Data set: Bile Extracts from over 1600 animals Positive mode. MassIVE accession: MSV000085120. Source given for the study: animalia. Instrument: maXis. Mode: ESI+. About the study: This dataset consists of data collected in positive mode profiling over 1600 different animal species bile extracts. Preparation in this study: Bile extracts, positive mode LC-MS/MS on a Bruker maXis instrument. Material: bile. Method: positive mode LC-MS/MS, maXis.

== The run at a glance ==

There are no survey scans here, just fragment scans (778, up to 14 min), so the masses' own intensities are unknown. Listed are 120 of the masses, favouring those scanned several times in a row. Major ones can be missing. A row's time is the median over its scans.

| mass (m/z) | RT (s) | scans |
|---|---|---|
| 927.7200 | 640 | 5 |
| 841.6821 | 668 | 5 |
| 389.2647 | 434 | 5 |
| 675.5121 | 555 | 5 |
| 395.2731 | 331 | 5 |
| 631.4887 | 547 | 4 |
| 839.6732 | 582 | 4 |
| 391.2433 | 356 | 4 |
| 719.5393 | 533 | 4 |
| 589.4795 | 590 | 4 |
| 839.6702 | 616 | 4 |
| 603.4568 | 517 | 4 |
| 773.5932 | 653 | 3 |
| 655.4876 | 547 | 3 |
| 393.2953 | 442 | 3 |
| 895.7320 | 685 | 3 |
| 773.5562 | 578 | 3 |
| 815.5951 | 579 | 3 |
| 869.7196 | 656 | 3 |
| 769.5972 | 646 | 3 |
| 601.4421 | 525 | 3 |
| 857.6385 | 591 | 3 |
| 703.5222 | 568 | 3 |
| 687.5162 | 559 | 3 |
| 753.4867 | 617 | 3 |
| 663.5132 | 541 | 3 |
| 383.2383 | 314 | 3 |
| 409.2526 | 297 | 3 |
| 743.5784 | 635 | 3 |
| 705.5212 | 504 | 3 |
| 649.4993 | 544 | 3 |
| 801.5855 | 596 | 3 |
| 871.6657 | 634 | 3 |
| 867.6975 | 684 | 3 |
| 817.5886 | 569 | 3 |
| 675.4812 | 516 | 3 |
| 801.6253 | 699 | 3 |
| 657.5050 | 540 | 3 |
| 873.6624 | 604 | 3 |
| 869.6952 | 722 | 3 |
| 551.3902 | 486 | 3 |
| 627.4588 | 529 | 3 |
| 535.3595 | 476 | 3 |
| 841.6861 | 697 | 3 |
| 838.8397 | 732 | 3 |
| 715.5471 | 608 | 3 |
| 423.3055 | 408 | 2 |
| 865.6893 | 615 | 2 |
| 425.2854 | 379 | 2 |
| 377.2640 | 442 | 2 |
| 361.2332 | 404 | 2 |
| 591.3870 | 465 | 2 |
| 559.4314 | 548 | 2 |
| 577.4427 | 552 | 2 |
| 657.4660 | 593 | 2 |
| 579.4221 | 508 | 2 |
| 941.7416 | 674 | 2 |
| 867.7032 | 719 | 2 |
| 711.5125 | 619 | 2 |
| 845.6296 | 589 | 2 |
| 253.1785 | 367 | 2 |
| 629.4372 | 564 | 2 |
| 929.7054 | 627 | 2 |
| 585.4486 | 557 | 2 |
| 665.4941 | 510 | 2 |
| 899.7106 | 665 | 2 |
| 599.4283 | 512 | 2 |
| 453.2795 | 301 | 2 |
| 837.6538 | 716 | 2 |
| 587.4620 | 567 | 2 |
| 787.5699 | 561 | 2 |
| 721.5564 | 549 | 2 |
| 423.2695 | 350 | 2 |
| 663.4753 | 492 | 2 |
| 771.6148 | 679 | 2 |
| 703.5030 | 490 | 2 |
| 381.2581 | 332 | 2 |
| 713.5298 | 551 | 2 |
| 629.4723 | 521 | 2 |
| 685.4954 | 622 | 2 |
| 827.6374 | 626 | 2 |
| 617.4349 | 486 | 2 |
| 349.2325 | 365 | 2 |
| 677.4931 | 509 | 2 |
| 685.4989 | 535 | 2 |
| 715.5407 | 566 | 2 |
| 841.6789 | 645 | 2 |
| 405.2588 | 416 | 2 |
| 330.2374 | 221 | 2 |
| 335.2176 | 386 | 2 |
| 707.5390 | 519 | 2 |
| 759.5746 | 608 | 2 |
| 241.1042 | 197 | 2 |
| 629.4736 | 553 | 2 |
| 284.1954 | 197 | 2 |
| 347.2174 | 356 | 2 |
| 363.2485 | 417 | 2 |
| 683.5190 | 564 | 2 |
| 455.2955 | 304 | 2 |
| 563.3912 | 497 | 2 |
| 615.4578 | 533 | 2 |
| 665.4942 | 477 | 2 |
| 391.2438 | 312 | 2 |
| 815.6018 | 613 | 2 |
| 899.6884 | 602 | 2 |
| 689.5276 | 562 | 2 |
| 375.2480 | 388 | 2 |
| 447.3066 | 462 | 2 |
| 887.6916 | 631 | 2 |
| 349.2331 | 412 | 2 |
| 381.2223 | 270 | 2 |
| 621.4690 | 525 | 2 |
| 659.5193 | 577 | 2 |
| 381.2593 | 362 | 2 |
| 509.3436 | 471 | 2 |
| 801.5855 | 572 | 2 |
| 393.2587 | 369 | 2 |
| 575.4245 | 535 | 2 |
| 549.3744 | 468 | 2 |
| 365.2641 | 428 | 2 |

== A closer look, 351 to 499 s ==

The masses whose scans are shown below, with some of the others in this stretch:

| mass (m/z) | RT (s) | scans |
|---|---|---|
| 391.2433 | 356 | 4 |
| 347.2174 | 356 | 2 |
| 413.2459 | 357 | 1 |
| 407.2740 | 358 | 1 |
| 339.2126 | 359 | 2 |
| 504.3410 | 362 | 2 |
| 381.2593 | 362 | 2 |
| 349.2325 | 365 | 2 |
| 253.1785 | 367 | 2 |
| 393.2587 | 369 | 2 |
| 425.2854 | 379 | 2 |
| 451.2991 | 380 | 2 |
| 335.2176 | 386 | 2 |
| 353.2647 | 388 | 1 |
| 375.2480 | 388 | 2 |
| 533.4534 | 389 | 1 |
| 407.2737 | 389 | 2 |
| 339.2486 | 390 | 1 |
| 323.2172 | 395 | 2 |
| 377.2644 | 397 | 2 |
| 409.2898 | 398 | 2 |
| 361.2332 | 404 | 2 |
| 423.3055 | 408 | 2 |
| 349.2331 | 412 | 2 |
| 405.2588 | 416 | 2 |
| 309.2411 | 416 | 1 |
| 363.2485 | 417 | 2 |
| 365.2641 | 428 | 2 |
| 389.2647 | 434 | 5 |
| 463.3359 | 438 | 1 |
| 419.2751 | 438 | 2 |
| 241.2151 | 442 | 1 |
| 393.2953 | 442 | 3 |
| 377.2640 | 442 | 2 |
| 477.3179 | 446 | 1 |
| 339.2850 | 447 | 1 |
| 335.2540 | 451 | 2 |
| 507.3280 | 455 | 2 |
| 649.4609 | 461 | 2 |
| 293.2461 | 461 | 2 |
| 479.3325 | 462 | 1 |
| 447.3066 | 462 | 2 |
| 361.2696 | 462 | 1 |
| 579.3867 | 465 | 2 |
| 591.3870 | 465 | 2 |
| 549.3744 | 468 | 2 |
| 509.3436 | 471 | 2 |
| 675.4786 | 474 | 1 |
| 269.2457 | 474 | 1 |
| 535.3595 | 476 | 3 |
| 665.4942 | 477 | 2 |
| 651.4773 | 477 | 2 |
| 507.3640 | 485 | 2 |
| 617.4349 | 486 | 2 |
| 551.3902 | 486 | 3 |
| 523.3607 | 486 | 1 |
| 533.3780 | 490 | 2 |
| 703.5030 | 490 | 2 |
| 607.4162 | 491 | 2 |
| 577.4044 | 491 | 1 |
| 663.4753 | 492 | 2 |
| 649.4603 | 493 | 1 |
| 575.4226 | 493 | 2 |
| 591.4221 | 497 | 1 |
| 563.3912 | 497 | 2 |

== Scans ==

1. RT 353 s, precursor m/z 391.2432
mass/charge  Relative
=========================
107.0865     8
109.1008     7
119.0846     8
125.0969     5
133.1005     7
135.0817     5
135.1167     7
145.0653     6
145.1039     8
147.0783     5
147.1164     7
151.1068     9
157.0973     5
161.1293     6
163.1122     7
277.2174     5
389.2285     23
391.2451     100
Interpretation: By mass alone: 135.1167 C10H15+, 125.0969 C8H13O+, 107.0865 C8H11+.

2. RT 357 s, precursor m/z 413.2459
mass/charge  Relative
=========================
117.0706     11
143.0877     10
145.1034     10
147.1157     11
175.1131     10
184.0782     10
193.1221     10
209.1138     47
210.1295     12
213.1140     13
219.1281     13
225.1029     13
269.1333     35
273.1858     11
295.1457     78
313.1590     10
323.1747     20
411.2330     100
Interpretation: By mass alone: 117.0706 C9H9+.

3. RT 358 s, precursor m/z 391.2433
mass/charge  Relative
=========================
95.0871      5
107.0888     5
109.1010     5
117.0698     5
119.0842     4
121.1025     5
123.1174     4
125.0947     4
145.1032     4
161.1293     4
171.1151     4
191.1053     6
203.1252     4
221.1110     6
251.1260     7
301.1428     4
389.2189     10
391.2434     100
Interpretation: By mass alone: 123.1174 C9H15+, 121.1025 C9H13+, 117.0698 C9H9+, 109.1010 C8H13+.

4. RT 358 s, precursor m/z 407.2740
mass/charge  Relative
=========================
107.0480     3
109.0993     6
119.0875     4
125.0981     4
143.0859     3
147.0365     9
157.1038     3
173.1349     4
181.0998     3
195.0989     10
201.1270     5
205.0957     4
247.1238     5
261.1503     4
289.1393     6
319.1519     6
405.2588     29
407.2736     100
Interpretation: By mass alone: 143.0859 C11H11+.

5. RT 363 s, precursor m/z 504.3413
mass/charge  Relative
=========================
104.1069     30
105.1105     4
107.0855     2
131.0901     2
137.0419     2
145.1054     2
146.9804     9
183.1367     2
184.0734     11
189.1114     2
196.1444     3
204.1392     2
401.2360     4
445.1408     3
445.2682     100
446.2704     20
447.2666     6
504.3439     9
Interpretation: Tentatively the lipid LPC O-16:0 (C24H52NO6P, [M+Na]+). Confidence 0.61.
Peak assignments:
104.1069 C5H14NO+
146.9804 C2H5NaO4P+
445.2682 C21H43NaO6P+
504.3439 C24H52NNaO6P+ (precursor)

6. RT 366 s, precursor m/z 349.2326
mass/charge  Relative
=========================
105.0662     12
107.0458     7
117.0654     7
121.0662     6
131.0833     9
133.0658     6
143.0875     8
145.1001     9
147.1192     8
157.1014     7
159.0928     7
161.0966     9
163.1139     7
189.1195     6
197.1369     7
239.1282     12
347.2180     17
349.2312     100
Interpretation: Tentative formulas, best first: C16H33N2O6+ 0.12. By mass alone: 157.1014 C12H13+.

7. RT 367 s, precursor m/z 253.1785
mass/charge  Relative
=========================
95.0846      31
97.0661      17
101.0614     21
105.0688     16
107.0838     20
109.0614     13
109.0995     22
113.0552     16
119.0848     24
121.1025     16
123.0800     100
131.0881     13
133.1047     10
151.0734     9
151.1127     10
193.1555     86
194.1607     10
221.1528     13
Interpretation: Likely formula C15H24O3 ([M+H]+, ion C15H25O3+). Confidence 0.79.
Candidates for C15H24O3 [M+H]+, with the chance of each:
1-(2,6,6-trimethyl-3-oxocyclohexen-1-yl)butan-2-yl acetate, CCC(CC1=C(C)C(=O)CCC1(C)C)OC(C)=O 0.22
CC(=O)OCCC1(C)C(C)C(=O)C2CC1C2(C)C 0.04
4-(2,6,6-trimethyl-3-oxocyclohexen-1-yl)butan-2-yl acetate, CC(=O)OC(C)CCC1=C(C)C(=O)CCC1(C)C (in silico) 0.04
none of these 0.70
Peak assignments:
95.0846 C7H11+
97.0661 C6H9O+
105.0688 C8H9+
109.0995 C8H13+
119.0848 C9H11+
121.1025 C9H13+
123.0800 C8H11O+
151.1127 C10H15O+
221.1528 C14H21O2+

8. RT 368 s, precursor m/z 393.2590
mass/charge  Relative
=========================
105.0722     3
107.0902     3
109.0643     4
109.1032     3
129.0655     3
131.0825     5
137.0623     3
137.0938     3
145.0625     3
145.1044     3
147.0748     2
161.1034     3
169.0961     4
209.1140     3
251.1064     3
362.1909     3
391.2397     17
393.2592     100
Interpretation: Best ion formula, uncertain: C21H38NaO5+. Another ion of the same compound would help confirm this.

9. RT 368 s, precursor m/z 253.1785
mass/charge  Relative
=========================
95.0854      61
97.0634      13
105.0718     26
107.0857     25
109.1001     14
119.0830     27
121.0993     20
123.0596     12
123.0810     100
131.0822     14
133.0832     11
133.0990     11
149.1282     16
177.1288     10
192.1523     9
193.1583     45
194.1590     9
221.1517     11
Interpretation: Likely formula C15H24O3 ([M+H]+, ion C15H25O3+). Confidence 0.71.
Candidates for C15H24O3 [M+H]+, with the chance of each:
1-(2,6,6-trimethyl-3-oxocyclohexen-1-yl)butan-2-yl acetate, CCC(CC1=C(C)C(=O)CCC1(C)C)OC(C)=O 0.07
Pestabacillin B, CC1=CC(=O)CC(C)(C)C1CCC(C)CC(=O)O 0.04
none of these 0.89
Peak assignments:
95.0854 C7H11+
97.0634 C6H9O+
107.0857 C8H11+
109.1001 C8H13+
123.0810 C8H11O+
177.1288 C12H17O+
193.1583 C13H21O+
221.1517 C14H21O2+

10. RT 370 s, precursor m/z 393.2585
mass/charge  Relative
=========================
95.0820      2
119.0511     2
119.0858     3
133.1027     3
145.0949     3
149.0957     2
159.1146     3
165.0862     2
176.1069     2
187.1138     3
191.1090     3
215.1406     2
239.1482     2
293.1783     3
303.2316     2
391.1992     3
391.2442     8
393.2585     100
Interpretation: Best ion formula, uncertain: C21H38NaO5+. Another ion of the same compound would help confirm this.

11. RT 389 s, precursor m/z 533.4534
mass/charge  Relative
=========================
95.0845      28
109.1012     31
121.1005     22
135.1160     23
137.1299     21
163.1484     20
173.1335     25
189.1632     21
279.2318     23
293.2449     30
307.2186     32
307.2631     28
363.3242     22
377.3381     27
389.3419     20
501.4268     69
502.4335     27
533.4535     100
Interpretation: Best ion formula, uncertain: C34H61O4+. Confidence 0.54.
Peak assignments:
95.0845 C7H11+
109.1012 C8H13+
121.1005 C9H13+
135.1160 C10H15+
163.1484 C12H19+
173.1335 C13H17+
189.1632 C14H21+
279.2318 C18H31O2+
293.2449 C19H33O2+
307.2631 C20H35O2+
363.3242 C24H43O2+
377.3381 C25H45O2+
389.3419 C26H45O2+
501.4268 C33H57O3+
533.4535 C34H61O4+ (precursor)

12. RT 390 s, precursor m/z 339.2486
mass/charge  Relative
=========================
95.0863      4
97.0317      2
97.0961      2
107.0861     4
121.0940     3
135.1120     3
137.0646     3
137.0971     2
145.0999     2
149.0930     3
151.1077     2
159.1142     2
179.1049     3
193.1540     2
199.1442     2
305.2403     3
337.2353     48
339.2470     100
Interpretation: By mass alone: 107.0861 C8H11+, 95.0863 C7H11+.

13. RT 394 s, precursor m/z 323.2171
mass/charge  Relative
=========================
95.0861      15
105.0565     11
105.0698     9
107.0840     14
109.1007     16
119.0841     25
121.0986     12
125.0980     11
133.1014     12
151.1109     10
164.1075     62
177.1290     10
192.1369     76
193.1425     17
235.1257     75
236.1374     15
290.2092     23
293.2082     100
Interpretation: Precursor loses CH2O to 293.2082. By mass alone: 133.1014 C10H13+, 105.0698 C8H9+, 95.0861 C7H11+.

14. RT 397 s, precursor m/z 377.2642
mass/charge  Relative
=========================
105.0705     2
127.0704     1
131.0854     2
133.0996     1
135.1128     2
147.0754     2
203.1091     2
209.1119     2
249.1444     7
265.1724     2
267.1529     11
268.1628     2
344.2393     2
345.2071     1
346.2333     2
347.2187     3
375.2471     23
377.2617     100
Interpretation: Tentative formulas, best first: C18H37N2O6+ 0.21. By mass alone: 147.0754 C5H11N2O3+, 131.0854 C10H11+, 105.0705 C8H9+.

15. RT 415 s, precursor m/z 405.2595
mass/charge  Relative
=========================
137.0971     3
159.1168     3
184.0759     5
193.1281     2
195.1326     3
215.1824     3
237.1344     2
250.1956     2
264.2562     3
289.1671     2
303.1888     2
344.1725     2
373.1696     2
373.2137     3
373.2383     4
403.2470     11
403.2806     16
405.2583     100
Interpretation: By mass alone: 159.1168 C12H15+, 137.0971 C9H13O+.

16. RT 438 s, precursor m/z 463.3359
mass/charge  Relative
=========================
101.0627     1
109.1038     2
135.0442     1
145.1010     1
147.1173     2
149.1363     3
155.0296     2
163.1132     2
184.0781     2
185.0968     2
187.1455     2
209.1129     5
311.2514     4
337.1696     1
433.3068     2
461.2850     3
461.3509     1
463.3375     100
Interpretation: By mass alone: 147.1173 C11H15+, 145.1010 C11H13+.

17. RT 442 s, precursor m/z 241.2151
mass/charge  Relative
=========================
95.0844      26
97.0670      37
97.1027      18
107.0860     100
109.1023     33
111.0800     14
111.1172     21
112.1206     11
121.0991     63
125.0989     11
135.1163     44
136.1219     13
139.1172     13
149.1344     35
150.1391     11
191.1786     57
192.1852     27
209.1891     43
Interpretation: Likely formula C15H28O2 ([M+H]+, ion C15H29O2+). Confidence 0.84.
Peak assignments:
95.0844 C7H11+
107.0860 C8H11+
109.1023 C8H13+
111.0800 C7H11O+
111.1172 C8H15+
191.1786 C14H23+
209.1891 C14H25O+

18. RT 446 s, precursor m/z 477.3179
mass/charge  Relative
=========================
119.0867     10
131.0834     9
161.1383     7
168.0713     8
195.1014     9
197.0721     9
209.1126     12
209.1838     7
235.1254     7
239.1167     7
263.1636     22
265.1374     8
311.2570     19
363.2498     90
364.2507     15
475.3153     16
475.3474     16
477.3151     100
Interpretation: Best ion formula, uncertain: C31H42NO3+. The selected precursor is its M+1 isotope peak.

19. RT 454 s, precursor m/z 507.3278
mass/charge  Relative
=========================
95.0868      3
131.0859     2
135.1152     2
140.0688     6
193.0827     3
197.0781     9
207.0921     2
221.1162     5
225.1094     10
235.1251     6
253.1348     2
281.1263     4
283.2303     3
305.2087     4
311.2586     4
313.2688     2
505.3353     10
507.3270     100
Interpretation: By mass alone: 131.0859 C10H11+, 95.0868 C7H11+.

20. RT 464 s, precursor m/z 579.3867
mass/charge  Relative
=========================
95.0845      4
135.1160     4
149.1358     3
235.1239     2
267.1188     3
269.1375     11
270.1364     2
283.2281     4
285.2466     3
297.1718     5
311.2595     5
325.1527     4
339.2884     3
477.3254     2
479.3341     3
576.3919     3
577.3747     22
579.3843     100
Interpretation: Best ion formula, uncertain: C33H55O8+. Another ion of the same compound would help confirm this. Confidence 0.67.
Peak assignments:
95.0845 C7H11+
135.1160 C10H15+
267.1188 C21H15+
269.1375 C14H21O5+
283.2281 C17H31O3+
297.1718 C16H25O5+
311.2595 C19H35O3+
339.2884 C21H39O3+
479.3341 C28H47O6+
579.3843 C33H55O8+ (precursor)

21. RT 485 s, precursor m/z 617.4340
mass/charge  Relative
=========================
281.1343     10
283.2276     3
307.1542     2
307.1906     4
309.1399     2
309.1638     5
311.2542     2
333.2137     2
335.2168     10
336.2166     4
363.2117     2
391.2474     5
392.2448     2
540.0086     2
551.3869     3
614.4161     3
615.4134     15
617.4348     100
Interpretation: Not annotated.

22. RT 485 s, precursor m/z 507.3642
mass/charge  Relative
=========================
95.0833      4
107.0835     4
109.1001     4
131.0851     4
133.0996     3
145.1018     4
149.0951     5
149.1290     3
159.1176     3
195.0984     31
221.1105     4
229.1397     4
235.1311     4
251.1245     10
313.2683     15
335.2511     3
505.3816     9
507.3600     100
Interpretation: Best ion formula, uncertain: C28H52NaO6+.
Peak assignments:
131.0851 C10H11+
145.1018 C11H13+
149.0951 C10H13O+
159.1176 C12H15+
195.0984 C9H16NaO3+
229.1397 C10H22NaO4+
251.1245 C12H20NaO4+
507.3600 C28H52NaO6+ (precursor)

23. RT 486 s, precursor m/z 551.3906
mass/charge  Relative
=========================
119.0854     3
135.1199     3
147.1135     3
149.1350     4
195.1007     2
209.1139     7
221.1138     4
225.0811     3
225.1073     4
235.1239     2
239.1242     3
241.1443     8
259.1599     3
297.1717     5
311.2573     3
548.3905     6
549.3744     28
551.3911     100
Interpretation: Best ion formula, uncertain: C30H56NaO7+. This scan alone may not settle the call.

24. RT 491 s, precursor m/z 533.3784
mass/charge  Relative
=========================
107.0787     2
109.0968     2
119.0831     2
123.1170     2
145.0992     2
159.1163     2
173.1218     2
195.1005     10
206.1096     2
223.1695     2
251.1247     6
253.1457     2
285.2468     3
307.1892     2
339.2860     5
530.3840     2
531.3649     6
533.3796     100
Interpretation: By mass alone: 123.1170 C9H15+.

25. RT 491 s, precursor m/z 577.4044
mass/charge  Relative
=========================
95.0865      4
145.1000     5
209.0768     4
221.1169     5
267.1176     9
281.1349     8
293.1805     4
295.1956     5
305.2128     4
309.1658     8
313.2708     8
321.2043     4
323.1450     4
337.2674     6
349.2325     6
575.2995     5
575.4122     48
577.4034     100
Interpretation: By mass alone: 95.0865 C7H11+.

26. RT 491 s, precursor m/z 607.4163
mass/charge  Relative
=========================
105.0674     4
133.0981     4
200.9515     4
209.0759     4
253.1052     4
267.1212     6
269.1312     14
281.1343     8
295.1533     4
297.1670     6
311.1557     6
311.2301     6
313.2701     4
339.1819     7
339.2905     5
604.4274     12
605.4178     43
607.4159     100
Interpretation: Best ion formula, uncertain: C35H59O8+. This scan alone may not settle the call.

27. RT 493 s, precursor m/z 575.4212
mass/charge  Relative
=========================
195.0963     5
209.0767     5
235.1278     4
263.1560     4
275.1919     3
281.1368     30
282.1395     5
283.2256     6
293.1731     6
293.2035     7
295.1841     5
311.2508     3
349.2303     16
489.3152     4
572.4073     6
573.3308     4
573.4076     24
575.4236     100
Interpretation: Unknown.

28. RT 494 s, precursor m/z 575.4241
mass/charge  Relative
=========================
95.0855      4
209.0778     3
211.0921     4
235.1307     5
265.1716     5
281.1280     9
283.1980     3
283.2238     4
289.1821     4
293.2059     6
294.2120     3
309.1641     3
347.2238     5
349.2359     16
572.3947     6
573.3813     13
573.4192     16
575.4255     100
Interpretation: By mass alone: 95.0855 C7H11+.

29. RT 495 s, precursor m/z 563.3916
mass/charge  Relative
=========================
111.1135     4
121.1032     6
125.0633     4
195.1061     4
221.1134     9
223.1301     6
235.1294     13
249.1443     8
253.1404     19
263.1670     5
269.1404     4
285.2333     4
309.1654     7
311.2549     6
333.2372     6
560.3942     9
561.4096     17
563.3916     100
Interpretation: Likely formula C31H56O7 ([M+Na]+, ion C31H56NaO7+). This scan alone may not settle the call. Confidence 0.74.
Peak assignments:
221.1134 C11H18NaO3+
223.1301 C11H20NaO3+
235.1294 C12H20NaO3+
249.1443 C13H22NaO3+
253.1404 C12H22NaO4+
269.1404 C14H21O5+
333.2372 C19H34NaO3+
563.3916 C31H56NaO7+ (precursor)

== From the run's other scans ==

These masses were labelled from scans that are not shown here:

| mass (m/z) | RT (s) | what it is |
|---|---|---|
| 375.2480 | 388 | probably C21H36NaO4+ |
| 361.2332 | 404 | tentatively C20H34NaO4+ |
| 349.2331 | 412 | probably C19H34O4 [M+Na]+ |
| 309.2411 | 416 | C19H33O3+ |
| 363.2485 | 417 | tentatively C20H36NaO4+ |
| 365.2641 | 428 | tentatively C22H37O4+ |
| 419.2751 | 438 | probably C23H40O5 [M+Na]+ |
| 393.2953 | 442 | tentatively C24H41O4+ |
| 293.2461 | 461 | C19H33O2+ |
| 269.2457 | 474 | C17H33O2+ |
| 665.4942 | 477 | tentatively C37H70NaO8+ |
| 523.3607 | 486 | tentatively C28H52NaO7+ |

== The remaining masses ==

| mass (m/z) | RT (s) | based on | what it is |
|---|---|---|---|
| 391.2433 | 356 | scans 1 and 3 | not assigned |
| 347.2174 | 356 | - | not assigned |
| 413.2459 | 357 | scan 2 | not assigned |
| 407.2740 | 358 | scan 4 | not assigned |
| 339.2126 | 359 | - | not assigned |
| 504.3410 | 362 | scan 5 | tentatively LPC O-16:0, C24H52NO6P [M+Na]+ |
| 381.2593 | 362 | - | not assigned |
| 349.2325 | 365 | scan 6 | not assigned |
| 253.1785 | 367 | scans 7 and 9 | probably C15H24O3 [M+H]+ |
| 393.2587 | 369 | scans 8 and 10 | tentatively C21H38NaO5+ |
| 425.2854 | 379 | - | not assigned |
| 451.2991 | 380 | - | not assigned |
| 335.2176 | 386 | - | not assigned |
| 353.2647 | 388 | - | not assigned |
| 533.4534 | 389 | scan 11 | tentatively C34H61O4+ |
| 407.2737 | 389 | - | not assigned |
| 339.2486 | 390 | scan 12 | not assigned |
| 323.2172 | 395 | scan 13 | not assigned |
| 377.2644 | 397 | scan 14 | not assigned |
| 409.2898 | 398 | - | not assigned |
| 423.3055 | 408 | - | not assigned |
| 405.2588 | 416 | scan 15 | not assigned |
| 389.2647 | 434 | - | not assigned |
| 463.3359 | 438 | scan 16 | not assigned |
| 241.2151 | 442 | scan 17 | probably C15H28O2 [M+H]+ |
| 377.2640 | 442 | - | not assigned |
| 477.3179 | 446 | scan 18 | perhaps an isotope peak of C31H42NO3+ |
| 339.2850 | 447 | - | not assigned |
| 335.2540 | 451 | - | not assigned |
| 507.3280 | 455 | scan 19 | not assigned |
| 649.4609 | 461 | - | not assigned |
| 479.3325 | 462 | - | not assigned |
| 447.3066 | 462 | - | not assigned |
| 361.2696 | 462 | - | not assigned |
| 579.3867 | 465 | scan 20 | tentatively C33H55O8+ |
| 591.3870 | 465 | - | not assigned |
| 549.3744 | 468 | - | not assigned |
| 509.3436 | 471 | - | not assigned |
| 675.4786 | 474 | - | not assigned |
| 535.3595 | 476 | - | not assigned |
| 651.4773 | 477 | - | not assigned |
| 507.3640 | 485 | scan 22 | tentatively C28H52NaO6+ |
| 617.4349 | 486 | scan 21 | not assigned |
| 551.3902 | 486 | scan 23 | tentatively C30H56NaO7+ |
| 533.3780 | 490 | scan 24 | not assigned |
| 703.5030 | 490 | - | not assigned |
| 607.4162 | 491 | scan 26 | tentatively C35H59O8+ |
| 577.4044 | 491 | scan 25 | not assigned |
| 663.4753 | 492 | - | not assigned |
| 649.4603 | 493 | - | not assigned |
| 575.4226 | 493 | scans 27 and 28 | not assigned |
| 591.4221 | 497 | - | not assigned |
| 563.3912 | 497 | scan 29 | probably C31H56O7 [M+Na]+ |